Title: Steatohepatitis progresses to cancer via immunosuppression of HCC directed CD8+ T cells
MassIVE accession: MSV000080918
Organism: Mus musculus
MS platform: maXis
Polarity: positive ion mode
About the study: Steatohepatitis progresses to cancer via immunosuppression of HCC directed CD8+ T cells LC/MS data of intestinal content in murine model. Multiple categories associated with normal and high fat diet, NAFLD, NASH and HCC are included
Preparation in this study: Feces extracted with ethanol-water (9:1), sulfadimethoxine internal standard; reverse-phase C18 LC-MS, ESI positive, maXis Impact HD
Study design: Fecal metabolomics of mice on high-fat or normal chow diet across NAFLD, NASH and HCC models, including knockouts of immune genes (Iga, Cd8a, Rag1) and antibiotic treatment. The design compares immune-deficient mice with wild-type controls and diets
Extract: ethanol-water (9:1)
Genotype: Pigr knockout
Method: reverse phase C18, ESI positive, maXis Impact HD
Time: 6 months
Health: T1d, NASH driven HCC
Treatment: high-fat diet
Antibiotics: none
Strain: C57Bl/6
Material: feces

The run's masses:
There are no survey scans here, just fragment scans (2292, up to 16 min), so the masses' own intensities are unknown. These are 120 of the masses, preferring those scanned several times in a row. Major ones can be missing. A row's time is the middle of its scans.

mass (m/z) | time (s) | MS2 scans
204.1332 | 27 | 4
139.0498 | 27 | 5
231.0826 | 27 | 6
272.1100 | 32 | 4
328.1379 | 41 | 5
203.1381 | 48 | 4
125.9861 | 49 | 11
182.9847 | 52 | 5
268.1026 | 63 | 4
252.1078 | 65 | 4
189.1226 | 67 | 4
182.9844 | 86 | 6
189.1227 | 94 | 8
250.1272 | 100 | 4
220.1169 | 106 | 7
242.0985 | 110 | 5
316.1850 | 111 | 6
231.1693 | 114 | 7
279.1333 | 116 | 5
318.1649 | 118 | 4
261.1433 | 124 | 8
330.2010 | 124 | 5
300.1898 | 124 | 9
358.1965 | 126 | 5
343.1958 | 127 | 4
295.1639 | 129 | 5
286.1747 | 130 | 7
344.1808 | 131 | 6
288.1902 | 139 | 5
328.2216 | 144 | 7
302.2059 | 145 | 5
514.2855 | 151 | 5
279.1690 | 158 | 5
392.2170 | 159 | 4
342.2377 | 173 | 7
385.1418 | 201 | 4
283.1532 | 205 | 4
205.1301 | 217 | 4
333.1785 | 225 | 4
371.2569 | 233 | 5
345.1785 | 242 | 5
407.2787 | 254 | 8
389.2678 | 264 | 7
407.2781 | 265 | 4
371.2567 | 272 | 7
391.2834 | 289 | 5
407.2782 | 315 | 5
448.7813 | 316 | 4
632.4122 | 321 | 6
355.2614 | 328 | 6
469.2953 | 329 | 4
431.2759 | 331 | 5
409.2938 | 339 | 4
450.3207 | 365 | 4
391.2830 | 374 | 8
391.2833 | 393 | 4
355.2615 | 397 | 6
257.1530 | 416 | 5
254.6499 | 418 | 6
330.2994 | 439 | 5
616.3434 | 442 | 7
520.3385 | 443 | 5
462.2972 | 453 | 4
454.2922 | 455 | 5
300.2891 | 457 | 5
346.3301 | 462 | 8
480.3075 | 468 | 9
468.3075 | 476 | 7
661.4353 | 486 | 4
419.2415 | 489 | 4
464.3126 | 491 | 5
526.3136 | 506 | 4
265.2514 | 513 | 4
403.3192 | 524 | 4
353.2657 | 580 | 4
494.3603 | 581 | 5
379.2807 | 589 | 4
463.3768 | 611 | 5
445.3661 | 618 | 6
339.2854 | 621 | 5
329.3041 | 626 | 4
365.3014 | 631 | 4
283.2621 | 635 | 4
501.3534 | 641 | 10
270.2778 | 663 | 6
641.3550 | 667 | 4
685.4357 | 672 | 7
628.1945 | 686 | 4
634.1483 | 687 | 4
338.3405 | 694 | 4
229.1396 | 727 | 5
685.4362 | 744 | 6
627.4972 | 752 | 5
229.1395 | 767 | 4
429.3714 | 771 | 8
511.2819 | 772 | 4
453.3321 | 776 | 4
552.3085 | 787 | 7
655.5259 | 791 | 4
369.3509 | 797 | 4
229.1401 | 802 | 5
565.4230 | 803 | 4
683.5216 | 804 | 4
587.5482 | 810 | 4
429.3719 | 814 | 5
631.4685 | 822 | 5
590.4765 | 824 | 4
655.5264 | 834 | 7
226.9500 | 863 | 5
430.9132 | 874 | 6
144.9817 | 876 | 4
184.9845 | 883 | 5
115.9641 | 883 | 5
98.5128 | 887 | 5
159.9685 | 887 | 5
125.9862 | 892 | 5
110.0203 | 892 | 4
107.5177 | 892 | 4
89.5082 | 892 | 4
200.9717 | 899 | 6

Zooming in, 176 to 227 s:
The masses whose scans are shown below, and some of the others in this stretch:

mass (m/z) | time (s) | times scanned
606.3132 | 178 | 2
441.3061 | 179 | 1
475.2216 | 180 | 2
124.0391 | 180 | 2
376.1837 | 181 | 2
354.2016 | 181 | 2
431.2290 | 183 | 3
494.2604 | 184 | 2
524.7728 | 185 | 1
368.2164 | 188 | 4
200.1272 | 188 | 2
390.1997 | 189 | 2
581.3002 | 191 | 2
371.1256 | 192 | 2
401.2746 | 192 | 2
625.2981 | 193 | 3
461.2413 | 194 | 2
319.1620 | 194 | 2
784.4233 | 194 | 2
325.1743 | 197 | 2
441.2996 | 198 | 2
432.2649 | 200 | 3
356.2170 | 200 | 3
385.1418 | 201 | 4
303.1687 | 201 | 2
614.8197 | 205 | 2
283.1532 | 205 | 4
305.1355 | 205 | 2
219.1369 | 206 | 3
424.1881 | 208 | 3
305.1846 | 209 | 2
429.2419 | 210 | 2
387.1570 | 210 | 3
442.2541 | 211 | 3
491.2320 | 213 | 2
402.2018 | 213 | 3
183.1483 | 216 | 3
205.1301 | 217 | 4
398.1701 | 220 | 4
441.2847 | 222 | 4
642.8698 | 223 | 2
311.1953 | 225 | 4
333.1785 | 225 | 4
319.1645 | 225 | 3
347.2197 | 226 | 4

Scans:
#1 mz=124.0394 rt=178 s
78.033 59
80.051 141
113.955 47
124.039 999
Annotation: Likely formula C6H5NO2 ([M+H]+, ion C6H6NO2+).
Peak assignments: 78.033 C5H4N+ loss of CH2O2 | 80.051 C5H6N+ loss of CO2 | 124.039 C6H6NO2+ precursor
Possible structures for C6H5NO2 [M+H]+ (probability): nicotinic acid, O=C(O)c1cccnc1, p=0.48 | Picolinic acid, O=C(O)c1ccccn1, p=0.17 | Isonicotinic acid, O=C(O)c1ccncc1, p=0.09 | something else, p=0.26

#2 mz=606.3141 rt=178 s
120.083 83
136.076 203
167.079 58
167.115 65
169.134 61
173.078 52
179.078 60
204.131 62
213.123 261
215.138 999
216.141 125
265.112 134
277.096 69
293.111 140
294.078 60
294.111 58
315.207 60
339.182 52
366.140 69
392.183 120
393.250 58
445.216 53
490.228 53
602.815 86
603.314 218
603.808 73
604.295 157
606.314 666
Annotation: Best ion formula, uncertain: C29H44N5O9+. A better scan would help confirm this.
Peak assignments: 136.076 C8H10NO+ | 167.115 C4H15N4O3+ | 169.134 C9H17N2O+ | 179.078 C4H11N4O4+ | 213.123 C10H17N2O3+ | 215.138 C10H19N2O3+ | 265.112 C8H17N4O6+ | 315.207 C19H27N2O2+ | 366.140 C15H20N5O6+ | 392.183 C19H26N3O6+ | 490.228 C23H32N5O7+ | 606.314 C29H44N5O9+ precursor

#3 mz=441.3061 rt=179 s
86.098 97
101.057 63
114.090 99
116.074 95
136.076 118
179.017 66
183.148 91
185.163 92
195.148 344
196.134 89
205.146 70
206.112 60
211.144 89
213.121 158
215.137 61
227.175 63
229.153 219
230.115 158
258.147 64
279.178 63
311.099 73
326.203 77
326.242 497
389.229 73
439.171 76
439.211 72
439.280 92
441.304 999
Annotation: Best ion formula, uncertain: C22H41N4O5+.
Peak assignments: 86.098 C5H12N+ | 136.076 C8H10NO+ | 183.148 C10H19N2O+ | 185.163 C10H21N2O+ | 195.148 C11H19N2O+ | 196.134 C11H18NO2+ | 206.112 C7H16N3O4+ | 211.144 C11H19N2O2+ | 213.121 C10H17N2O3+ | 215.137 C10H19N2O3+ | 227.175 C12H23N2O2+ | 229.153 C11H21N2O3+ | 326.242 C17H32N3O3+ | 441.304 C22H41N4O5+ precursor

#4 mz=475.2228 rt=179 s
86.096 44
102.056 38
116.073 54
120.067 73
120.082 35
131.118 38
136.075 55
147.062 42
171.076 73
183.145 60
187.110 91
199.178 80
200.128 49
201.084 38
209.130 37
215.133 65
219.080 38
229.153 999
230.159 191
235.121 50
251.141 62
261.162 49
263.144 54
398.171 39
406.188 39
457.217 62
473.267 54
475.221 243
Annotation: Likely formula C20H34N4O7S ([M+H]+, ion C20H35N4O7S+). A better scan would help confirm this.
Peak assignments: 86.096 C5H12N+ | 120.067 C4H10NO3+ | 136.075 C8H10NO+ | 171.076 C7H11N2O3+ | 200.128 C10H18NO3+ | 215.133 C9H19N4S+ | 229.153 C11H21N2O3+ | 475.221 C20H35N4O7S+ precursor

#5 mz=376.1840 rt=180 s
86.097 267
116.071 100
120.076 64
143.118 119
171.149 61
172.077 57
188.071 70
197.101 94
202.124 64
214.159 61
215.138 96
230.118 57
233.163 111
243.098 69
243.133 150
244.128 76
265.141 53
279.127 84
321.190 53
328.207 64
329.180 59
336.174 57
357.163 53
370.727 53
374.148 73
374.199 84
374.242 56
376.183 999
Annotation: Best ion formula, uncertain: C19H26N3O5+. A better scan would help confirm this.
Peak assignments: 86.097 C5H12N+ | 116.071 C5H10NO2+ | 120.076 C3H10N3O2+ | 143.118 C7H15N2O+ | 171.149 C9H19N2O+ | 172.077 C11H10NO+ | 188.071 C11H10NO2+ | 202.124 C13H16NO+ | 214.159 C15H20N+ | 215.138 C10H19N2O3+ | 230.118 C14H16NO2+ | 243.098 C10H15N2O5+ | 243.133 C11H19N2O4+ | 244.128 C10H18N3O4+ | 376.183 C19H26N3O5+ precursor

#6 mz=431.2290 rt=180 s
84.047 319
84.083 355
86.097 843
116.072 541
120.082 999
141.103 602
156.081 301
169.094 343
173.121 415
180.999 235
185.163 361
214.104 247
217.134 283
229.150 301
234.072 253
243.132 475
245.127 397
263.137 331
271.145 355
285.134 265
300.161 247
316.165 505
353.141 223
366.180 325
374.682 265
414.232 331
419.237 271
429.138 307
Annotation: Likely formula C22H30N4O5 ([M+H]+, ion C22H31N4O5+). A better scan would help confirm this.
Peak assignments: 86.097 C5H12N+ | 116.072 C5H10NO2+ | 120.082 C8H10N+ | 141.103 C7H13N2O+ | 156.081 C11H10N+ | 185.163 C10H21N2O+ | 217.134 C13H17N2O+ | 243.132 C11H19N2O4+ | 245.127 C14H17N2O2+ | 271.145 C16H19N2O2+ | 285.134 C15H17N4O2+ | 300.161 C18H22NO3+ | 316.165 C17H22N3O3+ | 366.180 C21H24N3O3+
Possible structures for C22H30N4O5 [M+H]+ (probability): CC(N)C(=O)N1CCCC1C(=O)NC(Cc1ccccc1)C(=O)N1CCCC1C(=O)O (in silico), p=0.07 | CC(NC(=O)C1CCCN1)C(=O)NC(Cc1ccccc1)C(=O)N1CCCC1C(=O)O (in silico), p=0.03 | something else, p=0.90

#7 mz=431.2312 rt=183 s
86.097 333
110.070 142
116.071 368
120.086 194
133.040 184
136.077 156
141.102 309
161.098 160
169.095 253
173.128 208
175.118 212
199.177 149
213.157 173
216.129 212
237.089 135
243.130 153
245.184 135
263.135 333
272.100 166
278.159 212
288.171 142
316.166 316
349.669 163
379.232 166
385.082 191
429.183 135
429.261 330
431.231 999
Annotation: Likely formula C22H30N4O5 ([M+H]+, ion C22H31N4O5+). A better scan would help confirm this.
Peak assignments: 86.097 C5H12N+ | 110.070 C5H8N3+ | 116.071 C5H10NO2+ | 133.040 C7H5N2O+ | 141.102 C7H13N2O+ | 161.098 C11H13O+ | 173.128 C8H17N2O2+ | 175.118 C6H15N4O2+ | 245.184 C12H25N2O3+ | 263.135 C9H19N4O5+ | 272.100 C14H14N3O3+ | 288.171 C16H22N3O2+ | 316.166 C17H22N3O3+ | 431.231 C22H31N4O5+ precursor

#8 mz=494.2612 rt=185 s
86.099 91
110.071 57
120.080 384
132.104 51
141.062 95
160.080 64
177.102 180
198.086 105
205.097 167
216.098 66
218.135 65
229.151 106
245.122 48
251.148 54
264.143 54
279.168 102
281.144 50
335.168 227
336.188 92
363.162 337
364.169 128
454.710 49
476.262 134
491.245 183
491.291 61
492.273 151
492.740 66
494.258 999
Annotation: Best ion formula, uncertain: C23H36N5O7+.
Peak assignments: 110.071 C5H8N3+ | 120.080 C8H10N+ | 177.102 C10H13N2O+ | 198.086 C8H12N3O3+ | 205.097 C11H13N2O2+ | 216.098 C8H14N3O4+ | 245.122 C9H17N4O4+ | 264.143 C11H22NO6+ | 281.144 C9H21N4O6+ | 336.188 C12H26N5O6+ | 494.258 C23H36N5O7+ precursor

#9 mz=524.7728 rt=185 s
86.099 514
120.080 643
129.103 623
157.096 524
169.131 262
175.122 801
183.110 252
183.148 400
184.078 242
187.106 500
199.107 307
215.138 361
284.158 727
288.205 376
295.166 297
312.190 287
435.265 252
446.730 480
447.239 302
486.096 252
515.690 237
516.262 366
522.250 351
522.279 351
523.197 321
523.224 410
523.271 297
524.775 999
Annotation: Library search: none. Formula: undetermined. Precursor loses C6H6 to 446.730. Fragments with one fitting formula: 129.103 C6H13N2O+.

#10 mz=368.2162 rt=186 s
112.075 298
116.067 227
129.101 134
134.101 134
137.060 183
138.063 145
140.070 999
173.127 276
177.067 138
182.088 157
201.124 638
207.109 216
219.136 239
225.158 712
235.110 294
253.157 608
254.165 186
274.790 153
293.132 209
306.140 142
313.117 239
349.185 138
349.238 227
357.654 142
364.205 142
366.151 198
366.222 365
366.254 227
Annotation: Best ion formula, uncertain: C18H30N3O5+. A better scan would help confirm this.
Peak assignments: 112.075 C6H10NO+ | 129.101 C6H13N2O+ | 137.060 C8H9O2+ | 140.070 C7H10NO2+ | 177.067 C9H9N2O2+ | 201.124 C9H17N2O3+ | 225.158 C12H21N2O2+ | 254.165 C16H20N3+

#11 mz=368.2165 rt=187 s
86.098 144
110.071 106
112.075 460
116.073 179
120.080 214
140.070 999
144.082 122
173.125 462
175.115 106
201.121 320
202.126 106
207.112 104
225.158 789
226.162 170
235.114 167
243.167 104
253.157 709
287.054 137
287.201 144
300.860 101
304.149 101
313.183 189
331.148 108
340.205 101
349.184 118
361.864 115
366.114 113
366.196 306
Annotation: Best ion formula, uncertain: C18H30N3O5+. A better scan would help confirm this.
Peak assignments: 110.071 C5H8N3+ | 112.075 C6H10NO+ | 120.080 C8H10N+ | 140.070 C7H10NO2+ | 144.082 C10H10N+ | 207.112 C11H15N2O2+ | 225.158 C12H21N2O2+

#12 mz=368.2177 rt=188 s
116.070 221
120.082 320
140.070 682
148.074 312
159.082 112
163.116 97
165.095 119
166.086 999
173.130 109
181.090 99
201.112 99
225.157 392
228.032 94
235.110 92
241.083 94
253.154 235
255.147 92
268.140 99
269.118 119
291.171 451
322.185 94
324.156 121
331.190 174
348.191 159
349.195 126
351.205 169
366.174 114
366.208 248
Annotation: Best ion formula, uncertain: C18H30N3O5+. A better scan would help confirm this.
Peak assignments: 116.070 C5H10NO2+ | 120.082 C8H10N+ | 140.070 C7H10NO2+ | 166.086 C9H12NO2+ | 201.112 C10H17O4+ | 241.083 C10H13N2O5+ | 253.154 C13H21N2O3+ | 291.171 C16H23N2O3+ loss of C2H7NO2 | 324.156 C15H22N3O5+ loss of C3H8

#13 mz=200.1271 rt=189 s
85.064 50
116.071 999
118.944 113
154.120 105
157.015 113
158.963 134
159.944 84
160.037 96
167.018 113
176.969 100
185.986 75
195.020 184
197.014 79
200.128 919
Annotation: Likely formula C10H17NO3 ([M+H]+, ion C10H18NO3+).
Peak assignments: 85.064 C5H9O+ | 116.071 C5H10NO2+ loss of C5H8O | 200.128 C10H18NO3+ precursor

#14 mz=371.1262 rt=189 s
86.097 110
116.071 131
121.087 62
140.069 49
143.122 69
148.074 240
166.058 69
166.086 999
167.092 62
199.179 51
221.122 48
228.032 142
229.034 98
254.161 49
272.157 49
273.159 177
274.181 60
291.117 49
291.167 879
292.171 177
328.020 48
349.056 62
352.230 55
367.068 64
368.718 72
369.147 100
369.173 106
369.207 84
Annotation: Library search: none. Tentative formulas, best first: C16H23N2O6S+, score 0.10. Fragments with one fitting formula: 116.071 C5H10NO2+, 86.097 C5H12N+.

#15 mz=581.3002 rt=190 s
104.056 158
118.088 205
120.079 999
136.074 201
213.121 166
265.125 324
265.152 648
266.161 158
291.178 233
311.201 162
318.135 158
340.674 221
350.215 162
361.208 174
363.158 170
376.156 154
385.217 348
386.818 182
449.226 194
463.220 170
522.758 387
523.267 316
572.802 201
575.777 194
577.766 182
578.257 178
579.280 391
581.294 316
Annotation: Best ion formula, uncertain: C28H42N6NaO6+. Another ion of the same compound would help confirm this.
Peak assignments: 120.079 C6H11NNa+ | 350.215 C15H29N5NaO3+ | 376.156 C15H23N5NaO5+

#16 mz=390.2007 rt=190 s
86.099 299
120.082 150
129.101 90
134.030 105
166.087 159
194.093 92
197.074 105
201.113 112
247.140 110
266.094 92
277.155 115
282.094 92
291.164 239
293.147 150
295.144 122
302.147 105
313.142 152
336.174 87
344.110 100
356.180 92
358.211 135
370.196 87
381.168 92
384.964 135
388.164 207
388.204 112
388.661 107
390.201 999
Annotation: Best ion formula, uncertain: C20H28N3O5+. Another ion of the same compound would help confirm this.

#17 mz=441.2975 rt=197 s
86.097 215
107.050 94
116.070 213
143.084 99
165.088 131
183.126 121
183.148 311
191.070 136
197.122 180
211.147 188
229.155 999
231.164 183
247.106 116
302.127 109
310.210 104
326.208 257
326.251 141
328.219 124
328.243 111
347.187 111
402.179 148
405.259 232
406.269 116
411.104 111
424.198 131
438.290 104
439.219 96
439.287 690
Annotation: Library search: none. Formula: undetermined. Fragments with one fitting formula: 116.070 C5H10NO2+, 86.097 C5H12N+.

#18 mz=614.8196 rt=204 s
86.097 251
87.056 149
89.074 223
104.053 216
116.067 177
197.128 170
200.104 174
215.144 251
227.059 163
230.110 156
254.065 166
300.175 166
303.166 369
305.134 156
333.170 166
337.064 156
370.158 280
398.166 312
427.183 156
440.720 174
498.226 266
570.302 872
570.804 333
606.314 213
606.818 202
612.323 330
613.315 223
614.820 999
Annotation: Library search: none. Formula: undetermined. Fragments with one fitting formula: 87.056 C3H7N2O+, 86.097 C5H12N+.

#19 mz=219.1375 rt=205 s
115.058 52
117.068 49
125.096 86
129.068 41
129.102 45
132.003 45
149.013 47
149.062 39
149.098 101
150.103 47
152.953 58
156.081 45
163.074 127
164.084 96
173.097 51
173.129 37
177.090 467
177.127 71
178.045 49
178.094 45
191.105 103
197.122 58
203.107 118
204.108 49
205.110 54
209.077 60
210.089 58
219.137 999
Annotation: Ion formula C14H19O2+; adduct and structure open.
Peak assignments: 125.096 C8H13O+ loss of C6H6O | 129.068 C10H9+ loss of C4H10O2 | 149.098 C10H13O+ loss of C4H6O | 163.074 C10H11O2+ loss of C4H8 | 173.097 C12H13O+ loss of C2H6O | 177.090 C11H13O2+ loss of C3H6 | 177.127 C12H17O+ loss of C2H2O | 191.105 C12H15O2+ loss of C2H4 | 203.107 C13H15O2+ loss of CH4 | 219.137 C14H19O2+ precursor

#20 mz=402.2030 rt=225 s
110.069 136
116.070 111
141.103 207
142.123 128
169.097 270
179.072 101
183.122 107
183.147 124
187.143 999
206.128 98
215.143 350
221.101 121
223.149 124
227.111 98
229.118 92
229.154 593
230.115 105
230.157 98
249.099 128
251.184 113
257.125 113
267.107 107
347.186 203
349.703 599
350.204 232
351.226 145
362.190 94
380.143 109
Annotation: Best ion formula, uncertain: C18H32N3O5S+. A better scan would help confirm this.
Peak assignments: 116.070 C5H10NO2+ | 141.103 C7H13N2O+ | 142.123 C8H16NO+ | 169.097 C8H13N2O2+ | 183.122 C11H19S+ | 187.143 C9H19N2O2+ | 206.128 C11H16N3O+ | 215.143 C15H19O+ | 227.111 C12H19O2S+ | 229.118 C10H17N2O4+ | 229.154 C11H21N2O3+ | 347.186 C17H31O5S+ loss of CHN3 | 350.204 C18H28N3O4+

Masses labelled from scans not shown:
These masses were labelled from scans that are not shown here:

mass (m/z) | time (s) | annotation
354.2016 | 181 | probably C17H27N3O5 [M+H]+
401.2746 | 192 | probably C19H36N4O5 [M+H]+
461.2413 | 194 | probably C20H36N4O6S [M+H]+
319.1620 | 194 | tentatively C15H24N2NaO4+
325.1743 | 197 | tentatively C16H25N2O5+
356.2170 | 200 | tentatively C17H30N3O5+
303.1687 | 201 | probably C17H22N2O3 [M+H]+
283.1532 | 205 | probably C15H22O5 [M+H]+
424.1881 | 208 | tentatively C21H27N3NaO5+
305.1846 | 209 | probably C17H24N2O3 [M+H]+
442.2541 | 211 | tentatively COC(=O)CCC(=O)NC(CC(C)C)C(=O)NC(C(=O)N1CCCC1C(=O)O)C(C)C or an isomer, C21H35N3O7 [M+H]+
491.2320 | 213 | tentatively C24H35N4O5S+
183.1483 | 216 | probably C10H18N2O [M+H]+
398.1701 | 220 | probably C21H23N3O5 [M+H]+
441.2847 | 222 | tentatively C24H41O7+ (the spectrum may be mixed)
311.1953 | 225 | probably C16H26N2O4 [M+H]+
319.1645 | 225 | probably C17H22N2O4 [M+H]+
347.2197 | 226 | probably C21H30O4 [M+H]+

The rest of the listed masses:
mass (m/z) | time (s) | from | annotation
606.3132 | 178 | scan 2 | tentatively C29H44N5O9+
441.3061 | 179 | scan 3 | tentatively C22H41N4O5+
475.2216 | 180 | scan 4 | probably C20H34N4O7S [M+H]+
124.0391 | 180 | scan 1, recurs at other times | probably C6H5NO2 [M+H]+ (perhaps background, or a peak's tail)
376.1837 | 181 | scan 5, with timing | tentatively C19H26N3O5+, though it may just be [M+Na]+ of the molecule that gives 354.2016 (C17H27N3O5)
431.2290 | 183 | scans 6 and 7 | probably C22H30N4O5 [M+H]+
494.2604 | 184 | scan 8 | tentatively C23H36N5O7+
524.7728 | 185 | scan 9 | unlabelled
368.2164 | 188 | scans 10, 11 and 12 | tentatively C18H30N3O5+
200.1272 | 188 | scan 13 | probably C10H17NO3 [M+H]+
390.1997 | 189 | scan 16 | tentatively C20H28N3O5+
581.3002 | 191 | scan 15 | tentatively C28H42N6NaO6+
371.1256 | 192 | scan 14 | unlabelled
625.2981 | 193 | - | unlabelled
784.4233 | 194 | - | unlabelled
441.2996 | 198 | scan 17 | unlabelled
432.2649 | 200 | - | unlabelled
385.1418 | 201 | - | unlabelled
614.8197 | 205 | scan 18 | unlabelled
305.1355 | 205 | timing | probably [M+Na]+ of the molecule that gives 283.1532 (C15H22O5)
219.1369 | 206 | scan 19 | C14H19O2+
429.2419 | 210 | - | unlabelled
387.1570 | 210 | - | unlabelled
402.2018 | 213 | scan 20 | tentatively C18H32N3O5S+
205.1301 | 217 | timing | probably [M+Na]+ of the molecule that gives 183.1483 (C10H18N2O)
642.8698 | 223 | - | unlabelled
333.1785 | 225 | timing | probably [M+Na]+ of the molecule that gives 311.1953 (C16H26N2O4)

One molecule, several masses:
- At 205 s, 2 masses probably come from one molecule, C15H22O5: 283.1532 [M+H]+ and 305.1355 [M+Na]+.
- At 216 s, 2 masses probably come from one molecule, C10H18N2O: 183.1483 [M+H]+ and 205.1301 [M+Na]+.
- At 225 s, 2 masses probably come from one molecule, C16H26N2O4: 311.1953 [M+H]+ and 333.1785 [M+Na]+.